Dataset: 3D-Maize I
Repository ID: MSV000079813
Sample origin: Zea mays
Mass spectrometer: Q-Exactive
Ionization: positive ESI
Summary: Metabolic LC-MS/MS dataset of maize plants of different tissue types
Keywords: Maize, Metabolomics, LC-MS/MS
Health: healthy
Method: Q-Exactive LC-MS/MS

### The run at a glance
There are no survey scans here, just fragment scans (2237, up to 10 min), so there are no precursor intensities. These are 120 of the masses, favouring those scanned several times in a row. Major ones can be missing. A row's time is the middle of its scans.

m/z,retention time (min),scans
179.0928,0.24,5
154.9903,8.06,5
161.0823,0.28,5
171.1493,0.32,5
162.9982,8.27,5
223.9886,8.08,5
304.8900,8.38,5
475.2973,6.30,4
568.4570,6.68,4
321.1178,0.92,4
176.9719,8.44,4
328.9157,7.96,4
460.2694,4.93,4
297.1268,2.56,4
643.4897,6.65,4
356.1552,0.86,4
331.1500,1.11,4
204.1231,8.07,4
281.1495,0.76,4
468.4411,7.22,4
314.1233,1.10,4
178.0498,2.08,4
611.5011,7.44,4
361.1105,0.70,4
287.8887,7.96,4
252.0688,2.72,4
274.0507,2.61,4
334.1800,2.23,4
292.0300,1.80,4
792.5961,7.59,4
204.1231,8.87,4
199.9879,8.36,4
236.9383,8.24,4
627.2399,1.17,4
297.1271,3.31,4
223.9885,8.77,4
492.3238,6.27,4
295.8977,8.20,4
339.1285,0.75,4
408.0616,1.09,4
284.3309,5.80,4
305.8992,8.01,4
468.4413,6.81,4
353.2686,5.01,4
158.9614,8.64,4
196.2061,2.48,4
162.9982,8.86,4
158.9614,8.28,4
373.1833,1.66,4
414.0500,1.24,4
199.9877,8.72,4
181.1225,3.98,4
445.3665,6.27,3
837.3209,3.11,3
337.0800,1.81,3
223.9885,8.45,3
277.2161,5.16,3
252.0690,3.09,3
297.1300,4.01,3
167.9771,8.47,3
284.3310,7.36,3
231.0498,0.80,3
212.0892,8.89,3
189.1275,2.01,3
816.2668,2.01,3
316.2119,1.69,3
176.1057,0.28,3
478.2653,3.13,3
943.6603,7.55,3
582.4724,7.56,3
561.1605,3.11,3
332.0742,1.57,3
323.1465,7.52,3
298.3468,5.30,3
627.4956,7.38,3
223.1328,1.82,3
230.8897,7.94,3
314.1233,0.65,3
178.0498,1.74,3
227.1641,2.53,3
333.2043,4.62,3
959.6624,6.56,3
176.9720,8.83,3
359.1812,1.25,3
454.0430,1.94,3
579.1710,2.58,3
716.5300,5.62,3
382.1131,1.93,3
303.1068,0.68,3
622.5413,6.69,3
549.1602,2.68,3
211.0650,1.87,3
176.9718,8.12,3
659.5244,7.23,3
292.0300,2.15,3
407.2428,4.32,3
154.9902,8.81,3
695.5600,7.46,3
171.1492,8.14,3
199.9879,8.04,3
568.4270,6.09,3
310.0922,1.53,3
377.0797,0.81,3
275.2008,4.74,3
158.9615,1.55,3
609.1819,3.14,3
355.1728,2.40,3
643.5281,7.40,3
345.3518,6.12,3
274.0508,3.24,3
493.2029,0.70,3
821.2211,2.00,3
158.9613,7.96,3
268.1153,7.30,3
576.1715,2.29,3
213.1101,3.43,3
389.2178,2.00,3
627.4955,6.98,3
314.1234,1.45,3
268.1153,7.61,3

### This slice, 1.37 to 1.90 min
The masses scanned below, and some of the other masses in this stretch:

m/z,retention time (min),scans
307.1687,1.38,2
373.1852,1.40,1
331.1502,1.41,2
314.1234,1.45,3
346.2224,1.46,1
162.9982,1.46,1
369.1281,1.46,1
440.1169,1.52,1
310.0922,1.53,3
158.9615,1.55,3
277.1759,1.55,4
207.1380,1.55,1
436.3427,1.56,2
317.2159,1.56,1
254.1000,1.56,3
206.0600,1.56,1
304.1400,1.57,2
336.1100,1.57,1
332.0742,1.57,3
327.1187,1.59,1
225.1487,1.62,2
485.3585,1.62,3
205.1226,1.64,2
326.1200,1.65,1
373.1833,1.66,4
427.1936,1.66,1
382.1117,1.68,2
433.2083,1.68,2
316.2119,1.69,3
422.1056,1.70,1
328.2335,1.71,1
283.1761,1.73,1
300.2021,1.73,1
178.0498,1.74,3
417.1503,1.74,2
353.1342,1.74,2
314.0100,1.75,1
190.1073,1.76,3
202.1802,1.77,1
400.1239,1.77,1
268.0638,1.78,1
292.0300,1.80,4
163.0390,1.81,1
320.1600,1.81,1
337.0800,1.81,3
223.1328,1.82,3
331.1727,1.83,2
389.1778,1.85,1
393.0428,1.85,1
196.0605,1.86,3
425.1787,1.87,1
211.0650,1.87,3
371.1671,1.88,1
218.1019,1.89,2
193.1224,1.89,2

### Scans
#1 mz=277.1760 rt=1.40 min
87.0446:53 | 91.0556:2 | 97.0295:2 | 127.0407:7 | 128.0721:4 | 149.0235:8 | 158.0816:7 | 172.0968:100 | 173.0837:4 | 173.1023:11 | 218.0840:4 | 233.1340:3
Best ion formula, uncertain: C12H25N2O5+.
Peak formulas, by exact mass:
87.0446 C4H7O2+
149.0235 C8H5O3+
158.0816 C7H12NO3+
172.0968 C8H14NO3+

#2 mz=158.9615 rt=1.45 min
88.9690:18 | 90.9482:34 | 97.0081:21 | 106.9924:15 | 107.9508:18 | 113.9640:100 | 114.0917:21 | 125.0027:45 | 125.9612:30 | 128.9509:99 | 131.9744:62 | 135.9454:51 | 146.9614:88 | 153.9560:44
Reads as salt cluster ion.

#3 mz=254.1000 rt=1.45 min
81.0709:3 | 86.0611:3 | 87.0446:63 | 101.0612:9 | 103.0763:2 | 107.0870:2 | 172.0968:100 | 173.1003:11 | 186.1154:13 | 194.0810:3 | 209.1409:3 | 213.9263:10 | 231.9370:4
[M+Na]+ of C10H17NO5; best candidate, uncertain: 2-[acetyl(2-acetyloxyethyl)amino]ethyl acetate, CC(=O)OCCN(CCOC(C)=O)C(C)=O. Likely class: Carboxylic acids and derivatives.
Peak formulas, by exact mass:
87.0446 C4H7O2+
172.0968 C8H14NO3+
Ranked candidates for C10H17NO5 [M+Na]+:
2-[acetyl(2-acetyloxyethyl)amino]ethyl acetate, CC(=O)OCCN(CCOC(C)=O)C(C)=O 0.64
none of these 0.36

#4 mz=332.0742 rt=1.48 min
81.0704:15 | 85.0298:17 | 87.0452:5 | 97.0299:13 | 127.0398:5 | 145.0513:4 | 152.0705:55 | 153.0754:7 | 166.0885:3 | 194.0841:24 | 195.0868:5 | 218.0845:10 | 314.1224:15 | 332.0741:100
The ion is C14H15NNaO7+. This ion alone may not settle the call.

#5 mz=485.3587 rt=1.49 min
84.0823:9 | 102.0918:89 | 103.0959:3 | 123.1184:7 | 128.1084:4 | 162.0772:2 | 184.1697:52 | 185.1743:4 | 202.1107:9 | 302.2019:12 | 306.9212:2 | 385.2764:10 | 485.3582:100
C26H49N2O6+; most likely C26H48N2O6 as [M+H]+. No structure assigned. Likely class: Piperidines.
Peak formulas, by exact mass:
102.0918 C5H12NO+
128.1084 C7H14NO+
184.1697 C11H22NO+
202.1107 C12H14N2O+•
385.2764 C25H37O3+
485.3582 precursor
Ranked candidates for C26H48N2O6 [M+H]+:
CC1(C)CC(OC(=O)CCC(=O)OC2CC(C)(C)N(CCO)C(C)(C)C2)CC(C)(C)N1CCO 0.49
CCON1C(C)(C)CC(OC(=O)CCC(=O)OC2CC(C)(C)N(OCC)C(C)(C)C2)CC1(C)C 0.05
none of these 0.46

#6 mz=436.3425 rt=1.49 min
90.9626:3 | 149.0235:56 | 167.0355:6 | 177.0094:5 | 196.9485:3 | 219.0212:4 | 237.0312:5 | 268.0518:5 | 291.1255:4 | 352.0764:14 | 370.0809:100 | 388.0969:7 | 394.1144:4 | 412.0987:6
The ion is C26H46NO4+. Some main peaks are unassigned, so the spectrum may be mixed.

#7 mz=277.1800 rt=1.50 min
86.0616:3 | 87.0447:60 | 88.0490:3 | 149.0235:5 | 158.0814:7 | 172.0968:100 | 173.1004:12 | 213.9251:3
Best ion formula, uncertain: C17H25O3+. This scan alone may not settle the call. Some main peaks are unassigned, so the spectrum may be mixed.

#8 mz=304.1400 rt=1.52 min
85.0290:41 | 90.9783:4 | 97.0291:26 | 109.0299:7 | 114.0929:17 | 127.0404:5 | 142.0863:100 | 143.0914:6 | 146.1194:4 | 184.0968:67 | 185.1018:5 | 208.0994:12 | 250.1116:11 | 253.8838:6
Best ion formula, uncertain: C13H22NO7+.
Peak formulas, by exact mass:
85.0290 C4H5O2+
97.0291 C5H5O2+
127.0404 C6H7O3+
142.0863 C7H12NO2+
184.0968 C9H14NO3+

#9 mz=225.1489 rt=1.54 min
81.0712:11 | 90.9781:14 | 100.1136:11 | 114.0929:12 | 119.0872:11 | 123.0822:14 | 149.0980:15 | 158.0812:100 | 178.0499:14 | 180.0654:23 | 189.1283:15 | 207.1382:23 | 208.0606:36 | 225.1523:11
Neutral losses: H2O to 207.1382, 2 H2O to 189.1283. Formula: undetermined. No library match.

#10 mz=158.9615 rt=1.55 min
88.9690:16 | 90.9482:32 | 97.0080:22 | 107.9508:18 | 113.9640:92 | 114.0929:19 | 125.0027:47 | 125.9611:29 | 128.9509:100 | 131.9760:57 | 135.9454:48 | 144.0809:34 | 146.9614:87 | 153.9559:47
Reads as salt cluster ion.

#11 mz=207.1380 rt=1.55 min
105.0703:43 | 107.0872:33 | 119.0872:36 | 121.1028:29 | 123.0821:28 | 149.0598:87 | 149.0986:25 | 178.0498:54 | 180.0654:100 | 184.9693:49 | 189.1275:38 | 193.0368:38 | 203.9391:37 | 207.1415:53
Neutral losses: H2O to 189.1275. Small ions: 105.0703 C8H9+. Formula: undetermined. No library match.

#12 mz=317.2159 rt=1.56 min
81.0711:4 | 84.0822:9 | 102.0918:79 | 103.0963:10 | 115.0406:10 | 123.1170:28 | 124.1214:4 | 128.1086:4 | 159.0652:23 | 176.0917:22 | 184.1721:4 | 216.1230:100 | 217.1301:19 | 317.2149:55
Small ions: 102.0918 C5H12NO+. Formula: undetermined. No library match.

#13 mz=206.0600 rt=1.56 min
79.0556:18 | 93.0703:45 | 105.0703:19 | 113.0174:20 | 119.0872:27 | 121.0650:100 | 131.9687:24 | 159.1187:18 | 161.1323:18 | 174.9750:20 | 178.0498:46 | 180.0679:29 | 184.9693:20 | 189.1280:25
Small ions: 93.0703 C7H9+. Formula: undetermined. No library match.

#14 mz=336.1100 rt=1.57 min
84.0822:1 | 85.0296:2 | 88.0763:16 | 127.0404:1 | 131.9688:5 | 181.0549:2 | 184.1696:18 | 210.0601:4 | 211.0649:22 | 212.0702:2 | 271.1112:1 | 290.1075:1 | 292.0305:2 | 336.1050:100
Small ions: 88.0763 C4H10NO+. Ranked ion formulas (unconfirmed): C13H22NO7S+ 0.11. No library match.

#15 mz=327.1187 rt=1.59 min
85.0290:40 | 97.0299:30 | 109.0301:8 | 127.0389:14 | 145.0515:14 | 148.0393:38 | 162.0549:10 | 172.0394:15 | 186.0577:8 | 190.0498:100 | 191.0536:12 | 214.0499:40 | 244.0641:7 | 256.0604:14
Tentatively O=C1c2ccccc2C(=O)N1C1OC(CO)C(O)C(O)C1O or a related isomer (C14H15NO7, [M+NH4]+). Likely class: Isoindoles and derivatives.
Peak formulas, by exact mass:
85.0290 C4H5O2+
127.0389 C6H7O3+
148.0393 C8H6NO2+
162.0549 C9H8NO2+
172.0394 C10H6NO2+
190.0498 C10H8NO3+
214.0499 C12H8NO3+
256.0604 C14H10NO4+
Ranked candidates for C14H15NO7 [M+NH4]+:
O=C1c2ccccc2C(=O)N1C1OC(CO)C(O)C(O)C1O 0.39
O=C1c2ccccc2C(=O)N1CC1OC(O)C(O)C(O)C1O 0.08
O=C1c2ccccc2C(=O)N1C1C(O)OC(CO)C(O)C1O 0.05
none of these 0.48

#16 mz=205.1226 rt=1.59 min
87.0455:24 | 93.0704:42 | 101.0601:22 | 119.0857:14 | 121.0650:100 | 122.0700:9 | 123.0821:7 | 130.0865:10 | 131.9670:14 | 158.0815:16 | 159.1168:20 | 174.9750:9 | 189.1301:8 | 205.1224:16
The ion is C13H17O2+.
Peak formulas, by exact mass:
93.0704 C7H9+
101.0601 C5H9O2+
119.0857 C9H11+
121.0650 C8H9O+
159.1168 C12H15+
205.1224 precursor

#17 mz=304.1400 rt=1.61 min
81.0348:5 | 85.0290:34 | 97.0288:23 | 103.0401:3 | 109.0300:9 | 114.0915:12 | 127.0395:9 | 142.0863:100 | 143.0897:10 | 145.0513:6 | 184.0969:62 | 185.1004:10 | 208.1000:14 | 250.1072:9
C13H22NO7+; most likely C13H21NO7 as [M+H]+. No structure assigned.
Peak formulas, by exact mass:
85.0290 C4H5O2+
97.0288 C5H5O2+
114.0915 C6H12NO+
127.0395 C6H7O3+
142.0863 C7H12NO2+
184.0969 C9H14NO3+
250.1072 C13H16NO4+

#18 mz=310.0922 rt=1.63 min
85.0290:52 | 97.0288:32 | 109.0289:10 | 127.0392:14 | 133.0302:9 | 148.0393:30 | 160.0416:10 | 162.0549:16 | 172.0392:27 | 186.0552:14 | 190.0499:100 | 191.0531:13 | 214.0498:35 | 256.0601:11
Appears at about the same time as scan 15, and the two masses fit one molecule, C14H15NO7, as [M+NH4]+ there and [M+H]+ here. [M+H]+ of C14H15NO7; best candidate, uncertain: O=C1c2ccccc2C(=O)N1C1OC(CO)C(O)C(O)C1O. Likely class: Isoindoles and derivatives.
Peak formulas, by exact mass:
85.0290 C4H5O2+
97.0288 C5H5O2+
109.0289 C6H5O2+
127.0392 C6H7O3+
148.0393 C8H6NO2+
162.0549 C9H8NO2+
172.0392 C10H6NO2+
186.0552 C11H8NO2+
190.0499 C10H8NO3+
214.0498 C12H8NO3+
256.0601 C14H10NO4+
Ranked candidates for C14H15NO7 [M+H]+:
O=C1c2ccccc2C(=O)N1C1OC(CO)C(O)C(O)C1O 0.53
O=C1c2ccccc2C(=O)N1C1C(O)OC(CO)C(O)C1O 0.05
none of these 0.42

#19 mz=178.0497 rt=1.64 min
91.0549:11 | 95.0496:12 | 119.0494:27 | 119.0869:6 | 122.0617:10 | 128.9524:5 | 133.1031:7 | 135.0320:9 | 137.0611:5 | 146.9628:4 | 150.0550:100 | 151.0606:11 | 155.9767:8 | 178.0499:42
C9H8NO3+; most likely C9H7NO3 as [M+H]+. No structure assigned.
Peak formulas, by exact mass:
91.0549 C7H7+
95.0496 C6H7O+
119.0494 C8H7O+
150.0550 C8H8NO2+
178.0499 precursor

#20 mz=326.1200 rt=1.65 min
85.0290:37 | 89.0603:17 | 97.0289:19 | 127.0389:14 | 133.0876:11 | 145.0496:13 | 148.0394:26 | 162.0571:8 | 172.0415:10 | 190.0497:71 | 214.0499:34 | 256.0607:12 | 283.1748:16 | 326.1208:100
Best ion formula, uncertain: C13H21NNaO7+. This ion alone may not settle the call.
Peak formulas, by exact mass:
85.0290 C4H5O2+
89.0603 C4H9O2+
97.0289 C5H5O2+
127.0389 C6H7O3+
145.0496 C6H9O4+
148.0394 C8H6NO2+
190.0497 C10H8NO3+
326.1208 precursor

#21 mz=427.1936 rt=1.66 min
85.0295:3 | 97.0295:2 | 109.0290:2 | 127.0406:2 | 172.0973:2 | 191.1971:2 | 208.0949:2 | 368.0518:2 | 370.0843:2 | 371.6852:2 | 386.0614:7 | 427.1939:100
Small ions: 109.0290 C6H5O2+, 97.0295 C5H5O2+, 85.0295 C4H5O2+. Formula: undetermined. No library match.

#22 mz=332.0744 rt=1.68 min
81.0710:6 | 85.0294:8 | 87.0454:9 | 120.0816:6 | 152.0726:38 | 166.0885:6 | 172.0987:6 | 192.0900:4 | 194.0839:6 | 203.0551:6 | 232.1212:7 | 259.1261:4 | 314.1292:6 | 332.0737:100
Comes out with scan 15, and the two masses fit one molecule, C14H15NO7, as [M+NH4]+ there and [M+Na]+ here. That would make the ion C14H15NNaO7+.

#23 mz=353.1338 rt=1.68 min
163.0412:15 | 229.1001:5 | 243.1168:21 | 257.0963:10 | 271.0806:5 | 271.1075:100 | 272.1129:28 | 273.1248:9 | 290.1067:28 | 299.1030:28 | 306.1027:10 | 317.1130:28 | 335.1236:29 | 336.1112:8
C16H21N2O7+; most likely C16H20N2O7 as [M+H]+. No structure assigned. This scan alone may not settle the call.
Peak formulas, by exact mass:
271.0806 C12H15O7+
271.1075 C15H15N2O3+
273.1248 C15H17N2O3+
299.1030 C16H15N2O4+
317.1130 C16H17N2O5+
335.1236 C16H19N2O6+

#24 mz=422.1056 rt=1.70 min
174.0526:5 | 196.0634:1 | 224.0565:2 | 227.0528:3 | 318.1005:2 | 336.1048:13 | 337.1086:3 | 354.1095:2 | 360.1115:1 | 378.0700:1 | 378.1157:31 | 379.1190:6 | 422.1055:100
C17H21NNaO10+; most likely C17H21NO10 as [M+Na]+. No structure assigned.
Peak formulas, by exact mass:
174.0526 C8H9NNaO2+
224.0565 C10H10NO5+
227.0528 C8H12NaO6+
336.1048 C14H19NNaO7+
378.1157 C16H21NNaO8+
422.1055 precursor
Ranked candidates for C17H21NO10 [M+Na]+:
CC(=O)Nc1ccc(OC2OC(COC(=O)CC(=O)O)C(O)C(O)C2O)cc1 (in silico) 0.07
O=C(O)CC(=O)OCC1OC(Oc2cc3c(cc2O)NCC3)C(O)C(O)C1O (in silico) 0.03
none of these 0.90

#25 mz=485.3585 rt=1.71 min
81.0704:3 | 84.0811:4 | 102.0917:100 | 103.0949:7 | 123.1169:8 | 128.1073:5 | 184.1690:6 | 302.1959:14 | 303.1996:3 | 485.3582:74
[M+H]+ of C26H48N2O6, probably CC1(C)CC(OC(=O)CCC(=O)OC2CC(C)(C)N(CCO)C(C)(C)C2)CC(C)(C)N1CCO. Likely class: Piperidines.
Peak formulas, by exact mass:
84.0811 C5H10N+ tetrahydropyridinium (piperidine type)
102.0917 C5H12NO+
128.1073 C7H14NO+
302.1959 C15H28NO5+ from *OC(=O)CCC(=O)OC1CC(C)(C)N(CCO)C(C)(C)C1
485.3582 precursor
Ranked candidates for C26H48N2O6 [M+H]+:
CC1(C)CC(OC(=O)CCC(=O)OC2CC(C)(C)N(CCO)C(C)(C)C2)CC(C)(C)N1CCO 0.72
CCON1C(C)(C)CC(OC(=O)CCC(=O)OC2CC(C)(C)N(OCC)C(C)(C)C2)CC1(C)C 0.04
none of these 0.24

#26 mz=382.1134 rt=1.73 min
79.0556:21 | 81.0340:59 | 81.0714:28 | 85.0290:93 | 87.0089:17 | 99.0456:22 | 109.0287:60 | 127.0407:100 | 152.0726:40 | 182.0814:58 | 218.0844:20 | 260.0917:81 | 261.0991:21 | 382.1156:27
Best ion formula, uncertain: C17H20NO9+.
Peak formulas, by exact mass:
81.0340 C5H5O+
85.0290 C4H5O2+
87.0089 C3H3O3+
109.0287 C6H5O2+
182.0814 C9H12NO3+
260.0917 C14H14NO4+
261.0991 C11H17O7+
382.1156 precursor

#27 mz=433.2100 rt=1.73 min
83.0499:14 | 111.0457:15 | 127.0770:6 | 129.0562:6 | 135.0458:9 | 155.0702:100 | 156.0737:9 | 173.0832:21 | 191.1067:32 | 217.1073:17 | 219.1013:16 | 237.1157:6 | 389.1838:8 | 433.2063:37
[M+H]+ of C20H32O10; best candidate, uncertain: 1,4,7,14,17,20-hexaoxacyclohexacosane-8,13,21,26-tetrone, O=C1CCCCC(=O)OCCOCCOC(=O)CCCCC(=O)OCCOCCO1.
Peak formulas, by exact mass:
83.0499 C5H7O+
155.0702 C8H11O3+
191.1067 C12H15O2+
217.1073 C10H17O5+
219.1013 C13H15O3+
389.1838 C18H29O9+
433.2063 precursor
Ranked candidates for C20H32O10 [M+H]+:
1,4,7,14,17,20-hexaoxacyclohexacosane-8,13,21,26-tetrone, O=C1CCCCC(=O)OCCOCCOC(=O)CCCCC(=O)OCCOCCO1 0.64
none of these 0.36

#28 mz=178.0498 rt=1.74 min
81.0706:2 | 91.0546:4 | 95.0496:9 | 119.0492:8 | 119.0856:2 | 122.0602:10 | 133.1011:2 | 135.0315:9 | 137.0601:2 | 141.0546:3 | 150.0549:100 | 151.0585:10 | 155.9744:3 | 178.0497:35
C9H8NO3+; most likely C9H7NO3 as [M+H]+. No structure assigned.
Peak formulas, by exact mass:
95.0496 C6H7O+
119.0492 C8H7O+
122.0602 C7H8NO+
150.0549 C8H8NO2+
178.0497 precursor
Ranked candidates for C9H7NO3 [M+H]+:
5-Methoxyisatin, COc1ccc2c(c1)C(=O)C(=O)N2 0.18
none of these 0.82

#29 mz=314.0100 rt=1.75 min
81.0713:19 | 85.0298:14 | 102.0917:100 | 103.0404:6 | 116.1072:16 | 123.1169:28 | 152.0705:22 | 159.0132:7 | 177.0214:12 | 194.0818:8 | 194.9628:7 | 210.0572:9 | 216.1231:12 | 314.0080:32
Best ion formula, uncertain: C8H10ClN5NaO3S+. This ion alone may not settle the call. Some main peaks are unassigned, so the spectrum may be mixed.

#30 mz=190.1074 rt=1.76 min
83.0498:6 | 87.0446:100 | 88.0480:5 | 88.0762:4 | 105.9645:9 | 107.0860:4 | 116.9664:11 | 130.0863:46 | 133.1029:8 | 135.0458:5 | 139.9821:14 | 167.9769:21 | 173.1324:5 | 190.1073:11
The ion is C8H16NO4+. Likely class: Carboxylic acids and derivatives.
Peak formulas, by exact mass:
83.0498 C5H7O+
87.0446 C4H7O2+
130.0863 C6H12NO2+
190.1073 precursor

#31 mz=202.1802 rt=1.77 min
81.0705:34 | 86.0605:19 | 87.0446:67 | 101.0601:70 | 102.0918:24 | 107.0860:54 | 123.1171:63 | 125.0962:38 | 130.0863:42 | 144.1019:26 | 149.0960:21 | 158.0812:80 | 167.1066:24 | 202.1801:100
The ion is C11H24NO2+.
Peak formulas, by exact mass:
81.0705 C6H9+
86.0605 C4H8NO+
87.0446 C4H7O2+
101.0601 C5H9O2+
102.0918 C5H12NO+
107.0860 C8H11+
125.0962 C8H13O+
130.0863 C6H12NO2+
144.1019 C7H14NO2+
202.1801 precursor

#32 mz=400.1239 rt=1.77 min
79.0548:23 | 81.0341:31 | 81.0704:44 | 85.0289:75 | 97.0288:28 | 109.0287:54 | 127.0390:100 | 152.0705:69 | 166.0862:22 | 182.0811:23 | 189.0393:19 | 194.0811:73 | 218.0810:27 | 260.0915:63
The ion is C17H22NO10+.
Peak formulas, by exact mass:
79.0548 C6H7+
81.0341 C5H5O+
81.0704 C6H9+
85.0289 C4H5O2+
97.0288 C5H5O2+
109.0287 C6H5O2+
127.0390 C6H7O3+
152.0705 C8H10NO2+
166.0862 C9H12NO2+
182.0811 C9H12NO3+
189.0393 C7H9O6+
194.0811 C10H12NO3+
218.0810 C12H12NO3+
260.0915 C14H14NO4+

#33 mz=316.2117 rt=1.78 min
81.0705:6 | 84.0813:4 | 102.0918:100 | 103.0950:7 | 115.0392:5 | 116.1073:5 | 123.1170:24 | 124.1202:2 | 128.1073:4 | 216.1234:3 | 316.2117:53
C16H30NO5+; most likely C16H29NO5 as [M+H]+. No structure assigned. Likely class: Fatty Acyls.
Peak formulas, by exact mass:
81.0705 C6H9+
84.0813 C5H10N+
102.0918 C5H12NO+
115.0392 C5H7O3+
116.1073 C6H14NO+
316.2117 precursor
Ranked candidates for C16H29NO5 [M+H]+:
COC(=O)CCC(=O)OCCN1C(C)(C)CC(O)CC1(C)C 0.11
CC1(C)CC(OC(=O)CCCC(=O)O)CC(C)(C)N1CCO (in silico) 0.03
COC(=O)CCC(=O)OC1CC(C)(C)N(CCO)C(C)(C)C1 (in silico) 0.03
none of these 0.83

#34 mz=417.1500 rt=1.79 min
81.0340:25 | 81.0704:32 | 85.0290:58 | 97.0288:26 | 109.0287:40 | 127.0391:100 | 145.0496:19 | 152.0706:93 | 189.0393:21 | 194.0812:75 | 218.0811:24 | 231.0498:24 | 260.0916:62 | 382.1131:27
C17H25N2O10+; most likely C17H21NO10 as [M+NH4]+. No structure assigned.
Peak formulas, by exact mass:
81.0340 C5H5O+
81.0704 C6H9+
85.0290 C4H5O2+
97.0288 C5H5O2+
109.0287 C6H5O2+
127.0391 C6H7O3+
145.0496 C6H9O4+
152.0706 C8H10NO2+
189.0393 C7H9O6+
194.0812 C10H12NO3+
218.0811 C12H12NO3+
231.0498 C9H11O7+
260.0916 C14H14NO4+
382.1131 C17H20NO9+
Ranked candidates for C17H21NO10 [M+NH4]+:
O=C(O)CC(=O)OCC1OC(N2C(=O)C3CC=CCC3C2=O)C(O)C(O)C1O (in silico) 0.12
none of these 0.88

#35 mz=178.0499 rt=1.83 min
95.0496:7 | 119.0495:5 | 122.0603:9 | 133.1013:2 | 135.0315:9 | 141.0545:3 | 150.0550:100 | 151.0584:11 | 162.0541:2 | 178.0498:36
C9H8NO3+; most likely C9H7NO3 as [M+H]+. No structure assigned.
Peak formulas, by exact mass:
95.0496 C6H7O+
119.0495 C8H7O+
122.0603 C7H8NO+
150.0550 C8H8NO2+
178.0498 precursor
Ranked candidates for C9H7NO3 [M+H]+:
5-Methoxyisatin, COc1ccc2c(c1)C(=O)C(=O)N2 0.18
none of these 0.82

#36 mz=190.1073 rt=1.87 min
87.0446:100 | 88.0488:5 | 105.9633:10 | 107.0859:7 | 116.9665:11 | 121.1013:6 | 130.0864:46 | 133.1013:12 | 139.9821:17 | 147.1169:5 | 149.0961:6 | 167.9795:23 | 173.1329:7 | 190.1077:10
The ion is C8H16NO4+. Likely class: Carboxylic acids and derivatives.
Peak formulas, by exact mass:
87.0446 C4H7O2+
130.0864 C6H12NO2+
190.1077 precursor

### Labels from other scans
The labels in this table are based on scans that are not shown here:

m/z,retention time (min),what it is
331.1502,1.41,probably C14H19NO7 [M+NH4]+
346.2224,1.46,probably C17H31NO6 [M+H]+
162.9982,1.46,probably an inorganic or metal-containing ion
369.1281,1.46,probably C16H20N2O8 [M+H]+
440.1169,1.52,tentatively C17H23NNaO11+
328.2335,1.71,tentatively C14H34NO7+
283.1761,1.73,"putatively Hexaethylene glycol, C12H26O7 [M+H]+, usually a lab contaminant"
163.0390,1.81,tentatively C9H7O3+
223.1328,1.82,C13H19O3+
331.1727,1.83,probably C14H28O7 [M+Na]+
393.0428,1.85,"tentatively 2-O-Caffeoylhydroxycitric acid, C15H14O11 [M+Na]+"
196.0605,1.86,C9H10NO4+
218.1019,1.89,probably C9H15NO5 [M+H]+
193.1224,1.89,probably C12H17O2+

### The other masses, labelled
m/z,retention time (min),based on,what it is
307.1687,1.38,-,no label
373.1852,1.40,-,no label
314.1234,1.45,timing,probably [M+H]+ of the molecule that gives 331.1502 (C14H19NO7)
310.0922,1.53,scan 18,"tentatively O=C1c2ccccc2C(=O)N1C1OC(CO)C(O)C(O)C1O, C14H15NO7 [M+H]+"
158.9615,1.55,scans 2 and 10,probably a salt cluster ion
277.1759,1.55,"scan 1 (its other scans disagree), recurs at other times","tentatively C12H25N2O5+ (perhaps background, or a peak's tail)"
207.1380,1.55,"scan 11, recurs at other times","no label (perhaps background, or a peak's tail)"
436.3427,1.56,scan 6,probably C26H46NO4+ (the spectrum may be mixed)
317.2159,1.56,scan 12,no label
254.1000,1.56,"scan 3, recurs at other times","tentatively 2-[acetyl(2-acetyloxyethyl)amino]ethyl acetate, C10H17NO5 [M+Na]+, usually a lab contaminant (perhaps background, or a peak's tail)"
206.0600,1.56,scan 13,no label
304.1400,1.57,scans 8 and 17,probably C13H21NO7 [M+H]+
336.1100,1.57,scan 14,no label
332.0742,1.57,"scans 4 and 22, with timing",probably [M+Na]+ of the molecule that gives 310.0922 (tentatively O=C1c2ccccc2C(=O)N1C1OC(CO)C(O)C(O)C1O)
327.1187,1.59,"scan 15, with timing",probably [M+NH4]+ of the molecule that gives 310.0922 (tentatively O=C1c2ccccc2C(=O)N1C1OC(CO)C(O)C(O)C1O)
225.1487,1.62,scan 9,no label
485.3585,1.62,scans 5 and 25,"likely CC1(C)CC(OC(=O)CCC(=O)OC2CC(C)(C)N(CCO)C(C)(C)C2)CC(C)(C)N1CCO, C26H48N2O6 [M+H]+, usually a lab contaminant"
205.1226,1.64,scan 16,C13H17O2+
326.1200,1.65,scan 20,tentatively C13H21NNaO7+
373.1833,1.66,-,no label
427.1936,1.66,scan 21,no label
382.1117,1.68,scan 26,tentatively C17H20NO9+
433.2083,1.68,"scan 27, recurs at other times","tentatively 1,4,7,14,17,20-hexaoxacyclohexacosane-8,13,21,26-tetrone, C20H32O10 [M+H]+, usually a lab contaminant (perhaps background, or a peak's tail)"
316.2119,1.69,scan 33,probably C16H29NO5 [M+H]+
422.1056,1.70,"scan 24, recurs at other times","probably C17H21NO10 [M+Na]+ (perhaps background, or a peak's tail)"
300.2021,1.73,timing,"probably [M+NH4]+ of the molecule that gives 283.1761 (putatively Hexaethylene glycol), usually a lab contaminant"
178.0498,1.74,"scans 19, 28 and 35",probably C9H7NO3 [M+H]+
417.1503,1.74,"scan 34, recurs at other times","probably C17H21NO10 [M+NH4]+ (perhaps background, or a peak's tail)"
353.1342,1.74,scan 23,probably C16H20N2O7 [M+H]+
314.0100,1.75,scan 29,tentatively C8H10ClN5NaO3S+ (the spectrum may be mixed)
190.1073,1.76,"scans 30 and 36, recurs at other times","C8H16NO4+ (perhaps background, or a peak's tail)"
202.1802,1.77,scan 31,C11H24NO2+
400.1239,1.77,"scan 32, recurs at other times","C17H22NO10+ (perhaps background, or a peak's tail)"
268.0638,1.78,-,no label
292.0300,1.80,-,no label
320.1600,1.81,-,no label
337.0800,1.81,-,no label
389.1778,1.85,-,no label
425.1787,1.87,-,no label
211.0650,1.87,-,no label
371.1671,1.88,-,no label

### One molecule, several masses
- At 1.41 min, 2 masses probably come from one molecule, C14H19NO7: 331.1502 [M+NH4]+ and 314.1234 [M+H]+.
- At 1.53 min, 3 masses probably come from one molecule, tentatively O=C1c2ccccc2C(=O)N1C1OC(CO)C(O)C(O)C1O (C14H15NO7): 310.0922 [M+H]+, 332.0742 [M+Na]+ and 327.1187 [M+NH4]+.
- At 1.73 min, 2 masses probably come from one molecule, putatively Hexaethylene glycol (C12H26O7), usually a lab contaminant: 283.1761 [M+H]+ and 300.2021 [M+NH4]+.